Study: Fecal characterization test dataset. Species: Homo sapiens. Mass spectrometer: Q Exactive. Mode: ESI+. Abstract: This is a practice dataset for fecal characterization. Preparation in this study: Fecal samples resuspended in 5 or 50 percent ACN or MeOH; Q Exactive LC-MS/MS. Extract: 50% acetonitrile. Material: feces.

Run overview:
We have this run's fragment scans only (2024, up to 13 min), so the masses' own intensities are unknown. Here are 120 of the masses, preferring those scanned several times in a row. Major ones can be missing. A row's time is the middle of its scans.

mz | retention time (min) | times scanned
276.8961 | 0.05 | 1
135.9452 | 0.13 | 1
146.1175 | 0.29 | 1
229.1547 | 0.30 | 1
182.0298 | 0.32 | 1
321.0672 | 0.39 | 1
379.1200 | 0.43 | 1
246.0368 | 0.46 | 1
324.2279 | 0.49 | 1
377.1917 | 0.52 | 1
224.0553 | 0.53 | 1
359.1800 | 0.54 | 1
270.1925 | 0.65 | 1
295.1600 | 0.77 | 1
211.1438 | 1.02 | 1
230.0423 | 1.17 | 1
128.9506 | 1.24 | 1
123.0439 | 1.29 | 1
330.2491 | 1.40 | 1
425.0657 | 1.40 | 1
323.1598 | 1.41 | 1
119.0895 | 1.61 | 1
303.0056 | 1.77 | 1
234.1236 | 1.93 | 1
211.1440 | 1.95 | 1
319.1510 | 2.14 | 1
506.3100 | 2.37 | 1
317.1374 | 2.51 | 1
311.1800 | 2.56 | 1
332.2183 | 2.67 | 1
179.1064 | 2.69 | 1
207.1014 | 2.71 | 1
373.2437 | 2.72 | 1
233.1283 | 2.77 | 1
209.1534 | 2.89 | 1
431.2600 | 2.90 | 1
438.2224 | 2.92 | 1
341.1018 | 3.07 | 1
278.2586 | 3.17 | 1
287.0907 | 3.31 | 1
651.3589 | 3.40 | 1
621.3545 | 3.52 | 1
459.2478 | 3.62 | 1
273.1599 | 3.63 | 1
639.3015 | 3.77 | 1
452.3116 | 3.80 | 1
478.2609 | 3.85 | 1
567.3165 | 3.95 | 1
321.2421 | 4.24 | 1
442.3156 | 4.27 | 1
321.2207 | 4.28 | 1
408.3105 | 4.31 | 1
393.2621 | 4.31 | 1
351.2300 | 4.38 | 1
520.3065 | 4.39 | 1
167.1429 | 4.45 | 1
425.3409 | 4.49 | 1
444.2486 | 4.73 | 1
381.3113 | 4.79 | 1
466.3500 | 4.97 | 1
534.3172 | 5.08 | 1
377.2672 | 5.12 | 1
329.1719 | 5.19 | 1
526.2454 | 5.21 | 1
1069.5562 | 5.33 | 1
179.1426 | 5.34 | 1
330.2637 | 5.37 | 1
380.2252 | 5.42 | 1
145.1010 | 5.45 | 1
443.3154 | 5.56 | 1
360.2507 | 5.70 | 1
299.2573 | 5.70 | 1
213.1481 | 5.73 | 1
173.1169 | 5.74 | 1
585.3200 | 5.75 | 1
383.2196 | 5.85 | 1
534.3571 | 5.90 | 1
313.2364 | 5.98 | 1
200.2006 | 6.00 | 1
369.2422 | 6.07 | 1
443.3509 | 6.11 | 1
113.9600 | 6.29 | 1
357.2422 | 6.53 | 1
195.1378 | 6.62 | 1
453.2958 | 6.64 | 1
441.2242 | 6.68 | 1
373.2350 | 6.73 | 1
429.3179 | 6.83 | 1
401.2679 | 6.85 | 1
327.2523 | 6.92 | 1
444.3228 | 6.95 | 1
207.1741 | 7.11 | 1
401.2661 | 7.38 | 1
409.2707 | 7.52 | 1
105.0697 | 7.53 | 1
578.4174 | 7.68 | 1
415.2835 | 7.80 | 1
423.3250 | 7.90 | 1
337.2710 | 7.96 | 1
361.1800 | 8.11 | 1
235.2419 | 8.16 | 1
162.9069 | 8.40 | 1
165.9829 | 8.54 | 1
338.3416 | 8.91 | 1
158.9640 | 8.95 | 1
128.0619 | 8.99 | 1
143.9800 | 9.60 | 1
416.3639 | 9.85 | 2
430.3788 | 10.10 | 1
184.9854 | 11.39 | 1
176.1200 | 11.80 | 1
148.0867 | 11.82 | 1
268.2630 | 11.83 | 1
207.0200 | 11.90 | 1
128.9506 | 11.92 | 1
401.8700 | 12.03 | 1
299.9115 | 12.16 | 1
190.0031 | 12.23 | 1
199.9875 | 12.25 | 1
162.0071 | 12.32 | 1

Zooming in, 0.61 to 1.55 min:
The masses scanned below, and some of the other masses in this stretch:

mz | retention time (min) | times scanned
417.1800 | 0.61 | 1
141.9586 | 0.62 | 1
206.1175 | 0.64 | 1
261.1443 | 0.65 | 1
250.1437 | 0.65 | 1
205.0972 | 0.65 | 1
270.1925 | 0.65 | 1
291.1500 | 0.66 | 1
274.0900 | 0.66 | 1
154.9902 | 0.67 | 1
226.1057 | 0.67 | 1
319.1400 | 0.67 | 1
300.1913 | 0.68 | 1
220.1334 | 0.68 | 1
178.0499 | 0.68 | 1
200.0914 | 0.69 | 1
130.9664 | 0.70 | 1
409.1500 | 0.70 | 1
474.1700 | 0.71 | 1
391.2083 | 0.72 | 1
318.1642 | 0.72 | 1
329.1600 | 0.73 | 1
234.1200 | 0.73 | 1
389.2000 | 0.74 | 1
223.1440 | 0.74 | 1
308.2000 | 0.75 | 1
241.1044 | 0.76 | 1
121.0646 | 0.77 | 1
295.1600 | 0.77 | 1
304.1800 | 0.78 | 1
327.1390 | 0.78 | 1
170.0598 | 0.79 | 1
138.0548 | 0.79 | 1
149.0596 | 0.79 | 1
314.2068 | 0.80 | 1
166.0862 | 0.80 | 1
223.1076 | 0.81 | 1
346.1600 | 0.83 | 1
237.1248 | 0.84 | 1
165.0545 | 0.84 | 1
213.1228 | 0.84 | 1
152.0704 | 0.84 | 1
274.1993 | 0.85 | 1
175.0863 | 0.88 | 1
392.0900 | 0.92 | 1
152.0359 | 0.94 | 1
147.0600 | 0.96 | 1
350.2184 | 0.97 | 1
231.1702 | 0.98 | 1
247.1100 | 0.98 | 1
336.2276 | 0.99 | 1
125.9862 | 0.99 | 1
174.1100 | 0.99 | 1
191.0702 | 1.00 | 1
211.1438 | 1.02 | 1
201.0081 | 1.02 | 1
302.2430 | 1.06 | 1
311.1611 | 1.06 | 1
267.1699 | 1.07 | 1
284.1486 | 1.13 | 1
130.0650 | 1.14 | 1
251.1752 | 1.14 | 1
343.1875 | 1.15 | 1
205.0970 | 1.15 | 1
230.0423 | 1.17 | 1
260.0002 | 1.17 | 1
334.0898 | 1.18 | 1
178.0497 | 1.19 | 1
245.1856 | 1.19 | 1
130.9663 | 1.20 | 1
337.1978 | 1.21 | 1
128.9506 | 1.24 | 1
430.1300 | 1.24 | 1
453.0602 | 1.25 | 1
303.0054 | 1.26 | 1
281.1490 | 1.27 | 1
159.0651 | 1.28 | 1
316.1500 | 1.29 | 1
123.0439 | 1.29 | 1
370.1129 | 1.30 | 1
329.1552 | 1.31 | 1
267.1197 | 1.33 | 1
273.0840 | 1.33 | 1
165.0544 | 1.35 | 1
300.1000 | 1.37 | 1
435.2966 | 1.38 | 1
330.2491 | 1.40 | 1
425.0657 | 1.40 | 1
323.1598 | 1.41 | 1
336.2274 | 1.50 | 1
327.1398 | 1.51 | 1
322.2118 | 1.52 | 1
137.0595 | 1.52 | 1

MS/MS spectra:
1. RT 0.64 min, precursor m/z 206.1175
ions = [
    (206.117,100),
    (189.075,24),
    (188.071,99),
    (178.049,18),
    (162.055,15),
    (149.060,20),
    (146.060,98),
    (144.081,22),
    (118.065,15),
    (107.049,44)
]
Ion formula probably C12H16NO2+. Confidence 0.80.
Fragment ions: 206.117 C12H16NO2+ precursor; 162.055 C9H8NO2+ loss of C3H8; 149.060 C9H9O2+ loss of C3H7N; 146.060 C9H8NO+ loss of C3H8O; 144.081 C10H10N+ loss of C2H6O2; 118.065 C8H8N+ loss of C4H8O2; 107.049 C7H7O+ loss of C5H9NO

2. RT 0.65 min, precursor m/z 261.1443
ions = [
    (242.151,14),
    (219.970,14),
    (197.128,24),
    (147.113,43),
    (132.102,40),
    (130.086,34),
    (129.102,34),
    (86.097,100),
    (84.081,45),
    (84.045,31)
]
C11H21N2O5+; most likely C11H20N2O5 as [M+H]+. No structure assigned. Confidence 0.97. Likely class: Carboxylic acids and derivatives.
Fragment ions: 197.128 C10H17N2O2+ loss of CH2O2 + H2O; 147.113 C6H15N2O2+; 132.102 C6H14NO2+; 130.086 C6H12NO2+; 129.102 C6H13N2O+; 86.097 C5H12N+; 84.081 C5H10N+; 84.045 C4H6NO+
Chance of each structure for C11H20N2O5 [M+H]+: gamma-Glu-Ile, CCC(C)C(NC(=O)CCC(N)C(=O)O)C(=O)O 0.08; gamma-Glutamylleucine, CC(C)CC(NC(=O)CCC(N)C(=O)O)C(=O)O 0.04; none of these 0.88

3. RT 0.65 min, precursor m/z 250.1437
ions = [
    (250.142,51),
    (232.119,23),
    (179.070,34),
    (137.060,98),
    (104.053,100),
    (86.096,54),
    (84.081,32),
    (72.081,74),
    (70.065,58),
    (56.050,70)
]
Ion formula probably C14H20NO3+. This ion alone may not settle the call. Confidence 0.60.
Fragment ions: 250.142 C14H20NO3+ precursor; 179.070 C10H11O3+ loss of C4H9N; 137.060 C8H9O2+; 86.096 C5H12N+; 84.081 C5H10N+; 72.081 C4H10N+; 70.065 C4H8N+; 56.050 C3H6N+

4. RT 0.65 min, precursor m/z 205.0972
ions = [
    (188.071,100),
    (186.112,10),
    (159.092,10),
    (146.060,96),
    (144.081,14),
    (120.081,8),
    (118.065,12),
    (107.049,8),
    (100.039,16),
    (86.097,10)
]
[M+H]+ of C11H12N2O2. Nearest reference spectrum Tryptophan, c1(CC(N)C(=O)O)c[nH]c2ccccc12; the fit is partial, so an isomer is as likely. Ambiguous: O=C(O)CNCc1c[nH]c2ccccc12 fits too.
Fragment ions: 188.071 C11H10NO2+ loss of NH3; 159.092 C10H11N2+ loss of CH2O2; 146.060 C9H8NO+ loss of C2H5NO; 144.081 C10H10N+ loss of CH3NO2; 118.065 C8H8N+ loss of C3H5NO2

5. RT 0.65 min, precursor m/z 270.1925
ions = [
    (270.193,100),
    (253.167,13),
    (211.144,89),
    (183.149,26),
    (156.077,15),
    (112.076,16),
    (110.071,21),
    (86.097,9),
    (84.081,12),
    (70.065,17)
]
C12H24N5O2+; most likely C12H23N5O2 as [M+H]+. No structure assigned. Confidence 0.93. Likely class: Carboxylic acids and derivatives.
Fragment ions: 270.193 C12H24N5O2+ precursor; 211.144 C11H19N2O2+ loss of CH5N3; 183.149 C10H19N2O+ loss of C2H5N3O; 156.077 C6H10N3O2+; 112.076 C6H10NO+; 110.071 C5H8N3+; 86.097 C5H12N+; 84.081 C5H10N+; 70.065 C4H8N+
Chance of each structure for C12H23N5O2 [M+H]+: cyclo(L-Leu-Arg), CC(C)CC1NC(=O)C(CCCNC(=N)N)NC1=O 0.19; CCC(C)C1NC(=O)C(CCCNC(=N)N)NC1=O (in silico) 0.07; none of these 0.74

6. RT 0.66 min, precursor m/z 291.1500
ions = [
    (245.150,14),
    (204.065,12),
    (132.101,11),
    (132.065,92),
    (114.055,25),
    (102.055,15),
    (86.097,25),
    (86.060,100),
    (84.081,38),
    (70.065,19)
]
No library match. No confident formula. Fragments with one fitting formula: 132.065 C5H10NO3+, 114.055 C5H8NO2+, 102.055 C4H8NO2+, 86.097 C5H12N+, 86.060 C4H8NO+, 84.081 C5H10N+, 70.065 C4H8N+. Often a marker: 86.097 (leucine or isoleucine immonium), 84.081 (lysine or pipecolate immonium), 70.065 (proline immonium); isomers are possible.

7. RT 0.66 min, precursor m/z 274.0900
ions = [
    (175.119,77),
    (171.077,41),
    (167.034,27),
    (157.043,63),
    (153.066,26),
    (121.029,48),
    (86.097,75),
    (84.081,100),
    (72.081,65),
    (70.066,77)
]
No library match. No confident formula. Fragments with one fitting formula: 171.077 C7H11N2O3+, 153.066 C7H9N2O2+, 86.097 C5H12N+, 84.081 C5H10N+, 72.081 C4H10N+, 70.066 C4H8N+. Often a marker: 86.097 (leucine or isoleucine immonium), 84.081 (lysine or pipecolate immonium), 70.066 (proline immonium); isomers are possible.

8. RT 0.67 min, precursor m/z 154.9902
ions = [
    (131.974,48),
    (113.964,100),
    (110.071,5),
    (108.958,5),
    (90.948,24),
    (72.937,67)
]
Likely inorganic or metal-containing ion. Confidence 0.80.

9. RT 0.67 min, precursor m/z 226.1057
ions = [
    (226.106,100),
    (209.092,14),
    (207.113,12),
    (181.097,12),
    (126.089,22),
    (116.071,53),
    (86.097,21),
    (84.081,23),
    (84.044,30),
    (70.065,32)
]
Ion formula probably C9H17NNaO4+. Confidence 0.54.
Fragment ions: 226.106 C9H17NNaO4+ precursor; 126.089 C5H13NNaO+; 116.071 C5H10NO2+; 86.097 C5H12N+; 84.081 C5H10N+; 84.044 C4H6NO+; 70.065 C4H8N+
Chance of each structure for C9H17NO4 [M+Na]+: 4-(5-hydroxypentylamino)-4-oxobutanoic acid, O=C(O)CCC(=O)NCCCCCO 0.20; none of these 0.80

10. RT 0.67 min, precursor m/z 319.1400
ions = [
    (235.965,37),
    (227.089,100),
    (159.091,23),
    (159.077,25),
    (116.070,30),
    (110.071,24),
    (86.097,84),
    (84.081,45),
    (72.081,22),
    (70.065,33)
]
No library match. No confident formula. Fragments with one fitting formula: 159.091 C10H11N2+, 159.077 C6H11N2O3+, 116.070 C5H10NO2+, 110.071 C5H8N3+, 86.097 C5H12N+, 84.081 C5H10N+, 72.081 C4H10N+, 70.065 C4H8N+. Often a marker: 159.091 (tryptophan immonium), 110.071 (histidine immonium), 86.097 (leucine or isoleucine immonium); isomers are possible.

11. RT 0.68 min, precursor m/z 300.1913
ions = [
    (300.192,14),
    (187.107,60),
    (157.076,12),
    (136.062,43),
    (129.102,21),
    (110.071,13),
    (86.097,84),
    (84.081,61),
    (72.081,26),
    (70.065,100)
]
C14H26N3O4+; most likely C14H25N3O4 as [M+H]+. No structure assigned. Confidence 0.94.
Fragment ions: 300.192 C14H26N3O4+ precursor; 187.107 C8H15N2O3+; 157.076 C10H9N2+; 129.102 C6H13N2O+; 110.071 C5H8N3+; 86.097 C5H12N+; 84.081 C5H10N+; 72.081 C4H10N+; 70.065 C4H8N+
Chance of each structure for C14H25N3O4 [M+H]+: Ile-Pro-Ala, CCC(C)C(N)C(=O)N1CCCC1C(=O)NC(C)C(=O)O 0.16; Leu-Pro-Ala, CC(C)CC(N)C(=O)N1CCCC1C(=O)NC(C)C(=O)O 0.11; none of these 0.73

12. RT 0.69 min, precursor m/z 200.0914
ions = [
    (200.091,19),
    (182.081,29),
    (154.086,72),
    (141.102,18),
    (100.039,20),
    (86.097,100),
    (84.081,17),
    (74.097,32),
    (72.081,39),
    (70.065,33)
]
Ion formula C9H14NO4+; adduct and structure open. This scan alone may not settle the call. Confidence 0.98.
Fragment ions: 200.091 C9H14NO4+ precursor; 182.081 C9H12NO3+ loss of H2O; 154.086 C8H12NO2+ loss of CH2O2; 100.039 C4H6NO2+; 86.097 C5H12N+; 84.081 C5H10N+; 72.081 C4H10N+; 70.065 C4H8N+
Chance of each structure: 2-(3-carboxypropanoylamino)-3-methylbutanoic acid, CC(C)C(NC(=O)CCC(=O)O)C(=O)O as [M+H-H2O]+ 0.37; 2-(2,5-dihydroxypyrrol-1-yl)-3-methylbutanoic acid, CC(C)C(C(=O)O)n1c(O)ccc1O as [M+H]+ 0.03; none of these 0.60

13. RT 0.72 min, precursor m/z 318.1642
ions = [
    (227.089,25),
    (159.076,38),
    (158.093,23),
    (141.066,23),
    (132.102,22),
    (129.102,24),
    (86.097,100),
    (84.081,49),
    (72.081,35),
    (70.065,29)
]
C13H24N3O6+; most likely C13H23N3O6 as [M+H]+. No structure assigned. Confidence 0.95.
Fragment ions: 227.089 C9H13N3O4+•; 159.076 C6H11N2O3+; 158.093 C6H12N3O2+; 141.066 C6H9N2O2+; 132.102 C6H14NO2+; 129.102 C6H13N2O+; 86.097 C5H12N+; 84.081 C5H10N+; 72.081 C4H10N+; 70.065 C4H8N+

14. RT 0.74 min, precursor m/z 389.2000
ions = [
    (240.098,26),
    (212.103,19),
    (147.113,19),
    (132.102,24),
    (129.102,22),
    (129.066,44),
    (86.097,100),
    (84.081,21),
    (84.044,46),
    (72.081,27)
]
C16H29N4O7+; most likely C16H28N4O7 as [M+H]+. No structure assigned. Confidence 0.97.
Fragment ions: 240.098 C10H14N3O4+; 212.103 C9H14N3O3+; 147.113 C6H15N2O2+; 132.102 C6H14NO2+; 129.102 C6H13N2O+; 129.066 C5H9N2O2+; 86.097 C5H12N+; 84.081 C5H10N+; 84.044 C4H6NO+; 72.081 C4H10N+
Chance of each structure for C16H28N4O7 [M+H]+: Gln-Glu-Ile, CCC(C)C(NC(=O)C(CCC(=O)O)NC(=O)C(N)CCC(N)=O)C(=O)O 0.06; Glu-Gln-Ile, CCC(C)C(NC(=O)C(CCC(N)=O)NC(=O)C(N)CCC(=O)O)C(=O)O 0.04; none of these 0.90

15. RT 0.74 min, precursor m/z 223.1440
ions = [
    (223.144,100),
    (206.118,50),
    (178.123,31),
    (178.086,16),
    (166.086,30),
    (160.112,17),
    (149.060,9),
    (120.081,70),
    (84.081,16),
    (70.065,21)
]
Ion formula probably C12H19N2O2+. Confidence 0.78.
Fragment ions: 223.144 C12H19N2O2+ precursor; 206.118 C12H16NO2+ loss of NH3; 178.123 C11H16NO+ loss of CH3NO; 178.086 C10H12NO2+ loss of C2H7N; 166.086 C9H12NO2+ loss of C3H7N; 160.112 C11H14N+ loss of CH5NO2; 149.060 C9H9O2+ loss of C3H10N2; 120.081 C8H10N+; 84.081 C5H10N+; 70.065 C4H8N+

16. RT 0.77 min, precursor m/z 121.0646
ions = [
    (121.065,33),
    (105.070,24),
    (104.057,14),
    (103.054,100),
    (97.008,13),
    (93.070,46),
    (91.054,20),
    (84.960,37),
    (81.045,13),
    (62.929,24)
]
Ion formula C8H9O+; adduct and structure open. Confidence 1.00.
Fragment ions: 121.065 C8H9O+ precursor; 103.054 C8H7+ loss of H2O; 93.070 C7H9+ loss of CO; 91.054 C7H7+ loss of CH2O

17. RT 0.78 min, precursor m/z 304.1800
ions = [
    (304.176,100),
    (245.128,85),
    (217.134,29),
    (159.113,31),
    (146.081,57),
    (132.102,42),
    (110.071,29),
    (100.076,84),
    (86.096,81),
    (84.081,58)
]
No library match. No confident formula. Fragments with one fitting formula: 159.113 C7H15N2O2+, 132.102 C6H14NO2+, 110.071 C5H8N3+, 100.076 C5H10NO+, 86.096 C5H12N+, 84.081 C5H10N+. Often a marker: 110.071 (histidine immonium), 86.096 (leucine or isoleucine immonium), 84.081 (lysine or pipecolate immonium); isomers are possible.

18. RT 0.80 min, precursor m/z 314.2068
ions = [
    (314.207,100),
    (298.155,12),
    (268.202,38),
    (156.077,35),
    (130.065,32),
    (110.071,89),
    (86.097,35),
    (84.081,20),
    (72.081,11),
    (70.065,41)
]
Ion formula C15H28N3O4+; adduct and structure open. Confidence 1.00.
Fragment ions: 314.207 C15H28N3O4+ precursor; 268.202 C14H26N3O2+ loss of CH2O2; 156.077 C6H10N3O2+; 130.065 C9H8N+; 110.071 C5H8N3+; 86.097 C5H12N+; 84.081 C5H10N+; 72.081 C4H10N+; 70.065 C4H8N+

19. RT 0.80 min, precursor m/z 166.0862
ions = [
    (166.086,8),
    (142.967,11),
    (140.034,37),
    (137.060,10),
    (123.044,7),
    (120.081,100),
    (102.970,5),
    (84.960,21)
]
Ion formula C9H12NO2+; adduct and structure open. May be an in-source fragment. Confidence 1.00.
Fragment ions: 166.086 C9H12NO2+ precursor; 137.060 C8H9O2+ loss of CH3N; 123.044 C7H7O2+ loss of C2H5N; 120.081 C8H10N+ loss of CH2O2

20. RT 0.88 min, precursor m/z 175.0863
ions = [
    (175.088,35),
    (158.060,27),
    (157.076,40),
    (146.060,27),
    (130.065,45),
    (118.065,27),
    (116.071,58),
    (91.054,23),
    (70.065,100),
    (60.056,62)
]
[M+H]+ of C10H10N2O; best candidate, uncertain: 2-amino-1-(1H-indol-3-yl)ethanone, NCC(=O)c1c[nH]c2ccccc12. This scan alone may not settle the call. Confidence 0.61.
Fragment ions: 175.088 C10H11N2O+ precursor; 158.060 C10H8NO+ loss of NH3; 157.076 C10H9N2+ loss of H2O; 146.060 C9H8NO+ loss of CH3N; 130.065 C9H8N+ loss of CH3NO; 118.065 C8H8N+ loss of C2H3NO; 91.054 C7H7+ loss of C3H4N2O; 70.065 C4H8N+
Chance of each structure for C10H10N2O [M+H]+: 2-amino-1-(1H-indol-3-yl)ethanone, NCC(=O)c1c[nH]c2ccccc12 0.61; none of these 0.39

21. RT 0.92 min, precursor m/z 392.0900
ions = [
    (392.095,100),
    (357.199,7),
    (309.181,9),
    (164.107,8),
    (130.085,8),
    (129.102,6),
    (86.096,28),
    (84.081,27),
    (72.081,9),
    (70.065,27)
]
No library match. Tentative formulas, best first: C20H15ClN5O2+, score 0.27. Fragments with one fitting formula: 164.107 C10H14NO+, 129.102 C6H13N2O+, 86.096 C5H12N+, 84.081 C5H10N+, 72.081 C4H10N+, 70.065 C4H8N+. Often a marker: 86.096 (leucine or isoleucine immonium), 84.081 (lysine or pipecolate immonium), 70.065 (proline immonium); isomers are possible.

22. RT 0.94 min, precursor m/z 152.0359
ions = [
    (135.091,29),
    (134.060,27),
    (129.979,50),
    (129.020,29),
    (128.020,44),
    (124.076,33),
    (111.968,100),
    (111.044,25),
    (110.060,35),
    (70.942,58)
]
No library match. No confident formula.

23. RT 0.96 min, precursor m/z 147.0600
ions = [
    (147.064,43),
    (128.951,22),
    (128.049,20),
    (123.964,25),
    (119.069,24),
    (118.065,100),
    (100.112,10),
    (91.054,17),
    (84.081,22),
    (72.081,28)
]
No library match. No confident formula. Fragments with one fitting formula: 84.081 C5H10N+, 72.081 C4H10N+. Often a marker: 84.081 (lysine or pipecolate immonium); isomers are possible.

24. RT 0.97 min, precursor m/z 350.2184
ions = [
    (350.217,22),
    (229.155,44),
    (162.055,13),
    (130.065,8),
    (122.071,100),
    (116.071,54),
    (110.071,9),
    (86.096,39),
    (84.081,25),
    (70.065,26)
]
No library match. Tentative formulas, best first: C17H28N5O3+, score 0.56. If right, neutral C17H27N5O3, [M+H]+. Assuming C17H28N5O3+: fragments: 229.155 C11H21N2O3+, 162.055 C9H8NO2+, 130.065 C9H8N+, 122.071 C6H8N3+, 116.071 C5H10NO2+, 110.071 C5H8N3+, 86.096 C5H12N+, 84.081 C5H10N+, 70.065 C4H8N+.

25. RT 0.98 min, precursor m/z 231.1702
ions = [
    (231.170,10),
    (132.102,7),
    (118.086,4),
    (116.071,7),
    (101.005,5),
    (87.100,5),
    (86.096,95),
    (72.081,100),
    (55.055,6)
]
Level 3: C11H22N2O3 | [M+H]+ | ValylIsoleucine or isomer | CCC(C)C(NC(=O)C(N)C(C)C)C(=O)O Could also be Leucylvaline (CC(C)CC(N)C(=O)NC(C(=O)O)C(C)C).
Fragment ions: 231.170 C11H23N2O3+ precursor; 132.102 C6H14NO2+ loss of C5H9NO; 116.071 C5H10NO2+; 86.096 C5H12N+; 72.081 C4H10N+; 55.055 C4H7+

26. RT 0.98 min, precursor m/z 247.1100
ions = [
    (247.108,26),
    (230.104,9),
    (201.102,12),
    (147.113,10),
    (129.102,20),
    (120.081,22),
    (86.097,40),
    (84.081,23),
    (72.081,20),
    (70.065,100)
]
C13H15N2O3+; most likely C13H14N2O3 as [M+H]+. No structure assigned. Confidence 0.82.
Fragment ions: 247.108 C13H15N2O3+ precursor; 201.102 C12H13N2O+ loss of CH2O2; 120.081 C8H10N+; 84.081 C5H10N+; 72.081 C4H10N+; 70.065 C4H8N+

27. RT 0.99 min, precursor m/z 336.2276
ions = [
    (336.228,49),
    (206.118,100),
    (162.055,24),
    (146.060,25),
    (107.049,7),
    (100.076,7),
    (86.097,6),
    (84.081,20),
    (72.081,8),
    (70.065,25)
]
C18H30N3O3+ fits the precursor's mass; [M+H]+ of C18H29N3O3. Structure not assigned.
Fragment ions: 336.228 C18H30N3O3+ precursor; 206.118 C12H16NO2+; 162.055 C9H8NO2+; 146.060 C9H8NO+; 107.049 C7H7O+; 100.076 C5H10NO+; 86.097 C5H12N+; 84.081 C5H10N+; 72.081 C4H10N+; 70.065 C4H8N+

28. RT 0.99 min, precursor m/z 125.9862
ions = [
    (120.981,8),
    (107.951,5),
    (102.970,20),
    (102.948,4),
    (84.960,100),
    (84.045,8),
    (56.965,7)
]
Reads as calcium adduct ion (CaC3H4NO2+). Confidence 0.65.

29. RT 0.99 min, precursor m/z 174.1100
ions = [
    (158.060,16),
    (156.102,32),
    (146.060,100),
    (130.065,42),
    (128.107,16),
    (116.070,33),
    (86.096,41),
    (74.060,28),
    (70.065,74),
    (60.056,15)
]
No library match. No confident formula. Fragments with one fitting formula: 116.070 C5H10NO2+.

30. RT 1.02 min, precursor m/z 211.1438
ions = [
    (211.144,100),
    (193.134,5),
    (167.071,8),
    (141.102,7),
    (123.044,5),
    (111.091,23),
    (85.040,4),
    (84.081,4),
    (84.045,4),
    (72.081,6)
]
Ion formula C11H19N2O2+; adduct and structure open. Confidence 0.95.
Fragment ions: 211.144 C11H19N2O2+ precursor; 193.134 C11H17N2O+ loss of H2O; 141.102 C7H13N2O+ loss of C4H6O; 123.044 C7H7O2+ loss of C4H12N2; 111.091 C6H11N2+; 85.040 C3H5N2O+; 84.081 C5H10N+; 84.045 C4H6NO+; 72.081 C4H10N+

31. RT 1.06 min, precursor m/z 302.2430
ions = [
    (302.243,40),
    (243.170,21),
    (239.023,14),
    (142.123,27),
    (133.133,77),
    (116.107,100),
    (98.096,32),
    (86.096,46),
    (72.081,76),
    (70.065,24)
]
C15H32N3O3+; most likely C15H31N3O3 as [M+H]+. No structure assigned. Confidence 0.84.
Fragment ions: 302.243 C15H32N3O3+ precursor; 243.170 C12H23N2O3+ loss of C3H9N; 142.123 C8H16NO+; 133.133 C6H17N2O+; 116.107 C6H14NO+; 98.096 C6H12N+; 86.096 C5H12N+; 72.081 C4H10N+; 70.065 C4H8N+

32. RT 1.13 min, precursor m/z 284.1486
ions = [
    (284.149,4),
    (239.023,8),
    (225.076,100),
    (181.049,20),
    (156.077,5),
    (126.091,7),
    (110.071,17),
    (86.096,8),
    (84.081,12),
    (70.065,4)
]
C14H22NO5+; most likely C14H22NO5 as [M]+. No structure assigned. Confidence 0.94.
Fragment ions: 284.149 C14H22NO5+ precursor; 225.076 C11H13O5+ loss of C3H9N; 181.049 C9H9O4+; 126.091 C7H12NO+; 86.096 C5H12N+; 84.081 C5H10N+; 70.065 C4H8N+
Chance of each structure for C14H22NO5 [M]+: COc1cc(C(=O)OCC[N+](C)(C)C)cc(OC)c1O (in silico) 0.21; none of these 0.79

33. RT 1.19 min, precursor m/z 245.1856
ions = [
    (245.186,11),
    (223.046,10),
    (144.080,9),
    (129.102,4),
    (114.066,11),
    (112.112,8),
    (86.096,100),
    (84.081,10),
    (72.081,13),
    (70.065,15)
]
C12H25N2O3+; most likely C12H24N2O3 as [M+H]+. No structure assigned. Confidence 0.94. Likely class: Carboxylic acids and derivatives.
Fragment ions: 245.186 C12H25N2O3+ precursor; 129.102 C6H13N2O+; 112.112 C7H14N+; 86.096 C5H12N+; 84.081 C5H10N+; 72.081 C4H10N+; 70.065 C4H8N+

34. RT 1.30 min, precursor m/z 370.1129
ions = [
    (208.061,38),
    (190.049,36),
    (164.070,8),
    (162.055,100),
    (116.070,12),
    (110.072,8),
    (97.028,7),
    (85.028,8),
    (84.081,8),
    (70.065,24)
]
Ion formula C16H20NO9+; adduct and structure open. Confidence 1.00.
Fragment ions: 208.061 C10H10NO4+; 190.049 C10H8NO3+; 164.070 C9H10NO2+; 162.055 C9H8NO2+; 116.070 C5H10NO2+; 97.028 C5H5O2+; 85.028 C4H5O2+; 84.081 C5H10N+; 70.065 C4H8N+

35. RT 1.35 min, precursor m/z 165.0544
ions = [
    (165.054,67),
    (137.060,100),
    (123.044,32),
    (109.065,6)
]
Ion formula C9H9O3+; adduct and structure open. Confidence 1.00.
Fragment ions: 165.054 C9H9O3+ precursor; 137.060 C8H9O2+ loss of CO; 123.044 C7H7O2+ loss of C2H2O; 109.065 C7H9O+ loss of C2O2

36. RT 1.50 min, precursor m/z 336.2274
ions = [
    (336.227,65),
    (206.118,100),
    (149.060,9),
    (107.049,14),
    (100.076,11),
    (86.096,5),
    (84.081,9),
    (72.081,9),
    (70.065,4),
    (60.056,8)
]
C18H30N3O3+; most likely C18H29N3O3 as [M+H]+. No structure assigned. Confidence 0.95.
Fragment ions: 336.227 C18H30N3O3+ precursor; 206.118 C12H16NO2+; 149.060 C9H9O2+; 107.049 C7H7O+; 100.076 C5H10NO+; 86.096 C5H12N+; 84.081 C5H10N+; 72.081 C4H10N+; 70.065 C4H8N+
Chance of each structure for C18H29N3O3 [M+H]+: CC(=O)NCCCCNCCCNC(=O)CCc1ccc(O)cc1 (in silico) 0.22; none of these 0.78

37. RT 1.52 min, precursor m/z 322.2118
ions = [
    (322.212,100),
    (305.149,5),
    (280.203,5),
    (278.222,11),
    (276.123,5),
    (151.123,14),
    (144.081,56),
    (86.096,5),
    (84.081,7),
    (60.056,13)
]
Ion formula probably C17H28N3O3+. Confidence 0.66.
Fragment ions: 322.212 C17H28N3O3+ precursor; 280.203 C15H26N3O2+ loss of C2H2O; 278.222 C16H28N3O+ loss of CO2; 151.123 C9H15N2+; 144.081 C10H10N+; 86.096 C5H12N+; 84.081 C5H10N+

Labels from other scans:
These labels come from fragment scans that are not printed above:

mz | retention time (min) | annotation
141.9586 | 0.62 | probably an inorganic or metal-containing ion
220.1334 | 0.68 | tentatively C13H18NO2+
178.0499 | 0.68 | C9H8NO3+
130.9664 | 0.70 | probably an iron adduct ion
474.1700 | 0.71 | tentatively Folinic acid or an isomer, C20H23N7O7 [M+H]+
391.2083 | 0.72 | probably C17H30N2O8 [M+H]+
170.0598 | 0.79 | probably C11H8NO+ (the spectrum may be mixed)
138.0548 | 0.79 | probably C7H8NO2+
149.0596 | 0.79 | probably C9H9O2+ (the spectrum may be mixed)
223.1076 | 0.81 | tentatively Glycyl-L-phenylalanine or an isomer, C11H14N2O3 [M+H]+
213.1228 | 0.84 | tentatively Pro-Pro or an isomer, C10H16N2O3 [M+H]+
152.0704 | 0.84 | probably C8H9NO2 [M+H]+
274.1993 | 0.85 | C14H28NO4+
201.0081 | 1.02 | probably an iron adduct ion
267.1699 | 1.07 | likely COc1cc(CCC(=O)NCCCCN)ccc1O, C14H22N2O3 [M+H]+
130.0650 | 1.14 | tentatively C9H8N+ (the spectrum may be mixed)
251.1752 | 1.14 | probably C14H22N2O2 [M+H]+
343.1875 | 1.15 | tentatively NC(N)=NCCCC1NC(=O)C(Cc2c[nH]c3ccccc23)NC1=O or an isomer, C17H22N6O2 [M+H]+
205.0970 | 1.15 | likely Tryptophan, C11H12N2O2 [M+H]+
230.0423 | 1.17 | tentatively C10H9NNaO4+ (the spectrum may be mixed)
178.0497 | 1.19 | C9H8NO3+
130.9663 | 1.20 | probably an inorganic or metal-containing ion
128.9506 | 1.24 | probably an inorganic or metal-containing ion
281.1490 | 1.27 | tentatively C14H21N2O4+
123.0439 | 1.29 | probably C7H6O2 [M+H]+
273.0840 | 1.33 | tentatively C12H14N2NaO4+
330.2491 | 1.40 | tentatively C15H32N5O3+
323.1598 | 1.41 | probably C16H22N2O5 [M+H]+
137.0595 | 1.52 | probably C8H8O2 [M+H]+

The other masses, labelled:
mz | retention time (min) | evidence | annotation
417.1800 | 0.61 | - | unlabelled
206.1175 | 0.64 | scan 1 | tentatively C12H16NO2+
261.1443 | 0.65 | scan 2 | probably C11H20N2O5 [M+H]+
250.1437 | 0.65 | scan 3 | tentatively C14H20NO3+
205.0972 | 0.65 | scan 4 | tentatively Tryptophan or an isomer, C11H12N2O2 [M+H]+
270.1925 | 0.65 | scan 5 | probably C12H23N5O2 [M+H]+
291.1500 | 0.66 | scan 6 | unlabelled
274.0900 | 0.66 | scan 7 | unlabelled
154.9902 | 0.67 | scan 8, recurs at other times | probably an inorganic or metal-containing ion (perhaps background, or a peak's tail)
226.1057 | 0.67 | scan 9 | tentatively C9H17NNaO4+
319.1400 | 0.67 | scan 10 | unlabelled
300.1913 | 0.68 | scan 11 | probably C14H25N3O4 [M+H]+
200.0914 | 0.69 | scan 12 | probably C9H14NO4+
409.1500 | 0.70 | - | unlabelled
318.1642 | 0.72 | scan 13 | probably C13H23N3O6 [M+H]+
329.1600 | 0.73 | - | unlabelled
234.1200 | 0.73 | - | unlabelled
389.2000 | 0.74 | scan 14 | probably C16H28N4O7 [M+H]+
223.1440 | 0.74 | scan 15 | tentatively C12H19N2O2+
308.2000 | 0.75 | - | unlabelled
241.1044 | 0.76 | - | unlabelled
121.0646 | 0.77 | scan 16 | C8H9O+
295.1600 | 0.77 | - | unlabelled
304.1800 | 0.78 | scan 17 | unlabelled
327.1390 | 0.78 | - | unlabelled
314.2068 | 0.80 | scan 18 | C15H28N3O4+
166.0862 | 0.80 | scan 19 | C9H12NO2+
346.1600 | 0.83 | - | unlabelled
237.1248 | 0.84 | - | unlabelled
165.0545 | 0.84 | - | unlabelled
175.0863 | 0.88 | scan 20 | tentatively 2-amino-1-(1H-indol-3-yl)ethanone, C10H10N2O [M+H]+
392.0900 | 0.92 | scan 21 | unlabelled
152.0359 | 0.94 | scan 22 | unlabelled
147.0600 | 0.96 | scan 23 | unlabelled
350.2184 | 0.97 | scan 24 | unlabelled
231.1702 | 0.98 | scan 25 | tentatively ValylIsoleucine or an isomer, C11H22N2O3 [M+H]+
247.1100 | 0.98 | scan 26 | probably C13H14N2O3 [M+H]+
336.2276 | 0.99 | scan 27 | probably C18H29N3O3 [M+H]+
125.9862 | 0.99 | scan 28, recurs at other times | probably a calcium adduct ion (perhaps background, or a peak's tail)
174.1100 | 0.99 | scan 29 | unlabelled
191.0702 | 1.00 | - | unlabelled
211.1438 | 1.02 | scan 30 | C11H19N2O2+
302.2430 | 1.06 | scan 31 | probably C15H31N3O3 [M+H]+
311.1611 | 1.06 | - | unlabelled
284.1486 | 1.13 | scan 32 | probably C14H22NO5 [M]+
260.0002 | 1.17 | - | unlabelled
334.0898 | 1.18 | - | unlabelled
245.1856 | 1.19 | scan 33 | probably C12H24N2O3 [M+H]+
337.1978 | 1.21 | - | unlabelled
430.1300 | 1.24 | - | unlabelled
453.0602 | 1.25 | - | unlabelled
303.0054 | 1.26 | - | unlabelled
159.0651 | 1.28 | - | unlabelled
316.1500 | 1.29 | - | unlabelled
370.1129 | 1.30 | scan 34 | C16H20NO9+
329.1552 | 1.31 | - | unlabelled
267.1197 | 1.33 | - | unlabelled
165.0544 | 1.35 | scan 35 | C9H9O3+
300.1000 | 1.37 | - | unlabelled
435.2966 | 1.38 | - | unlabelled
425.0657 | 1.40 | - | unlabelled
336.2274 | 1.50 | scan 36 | probably C18H29N3O3 [M+H]+
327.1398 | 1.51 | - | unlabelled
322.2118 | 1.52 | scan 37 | tentatively C17H28N3O3+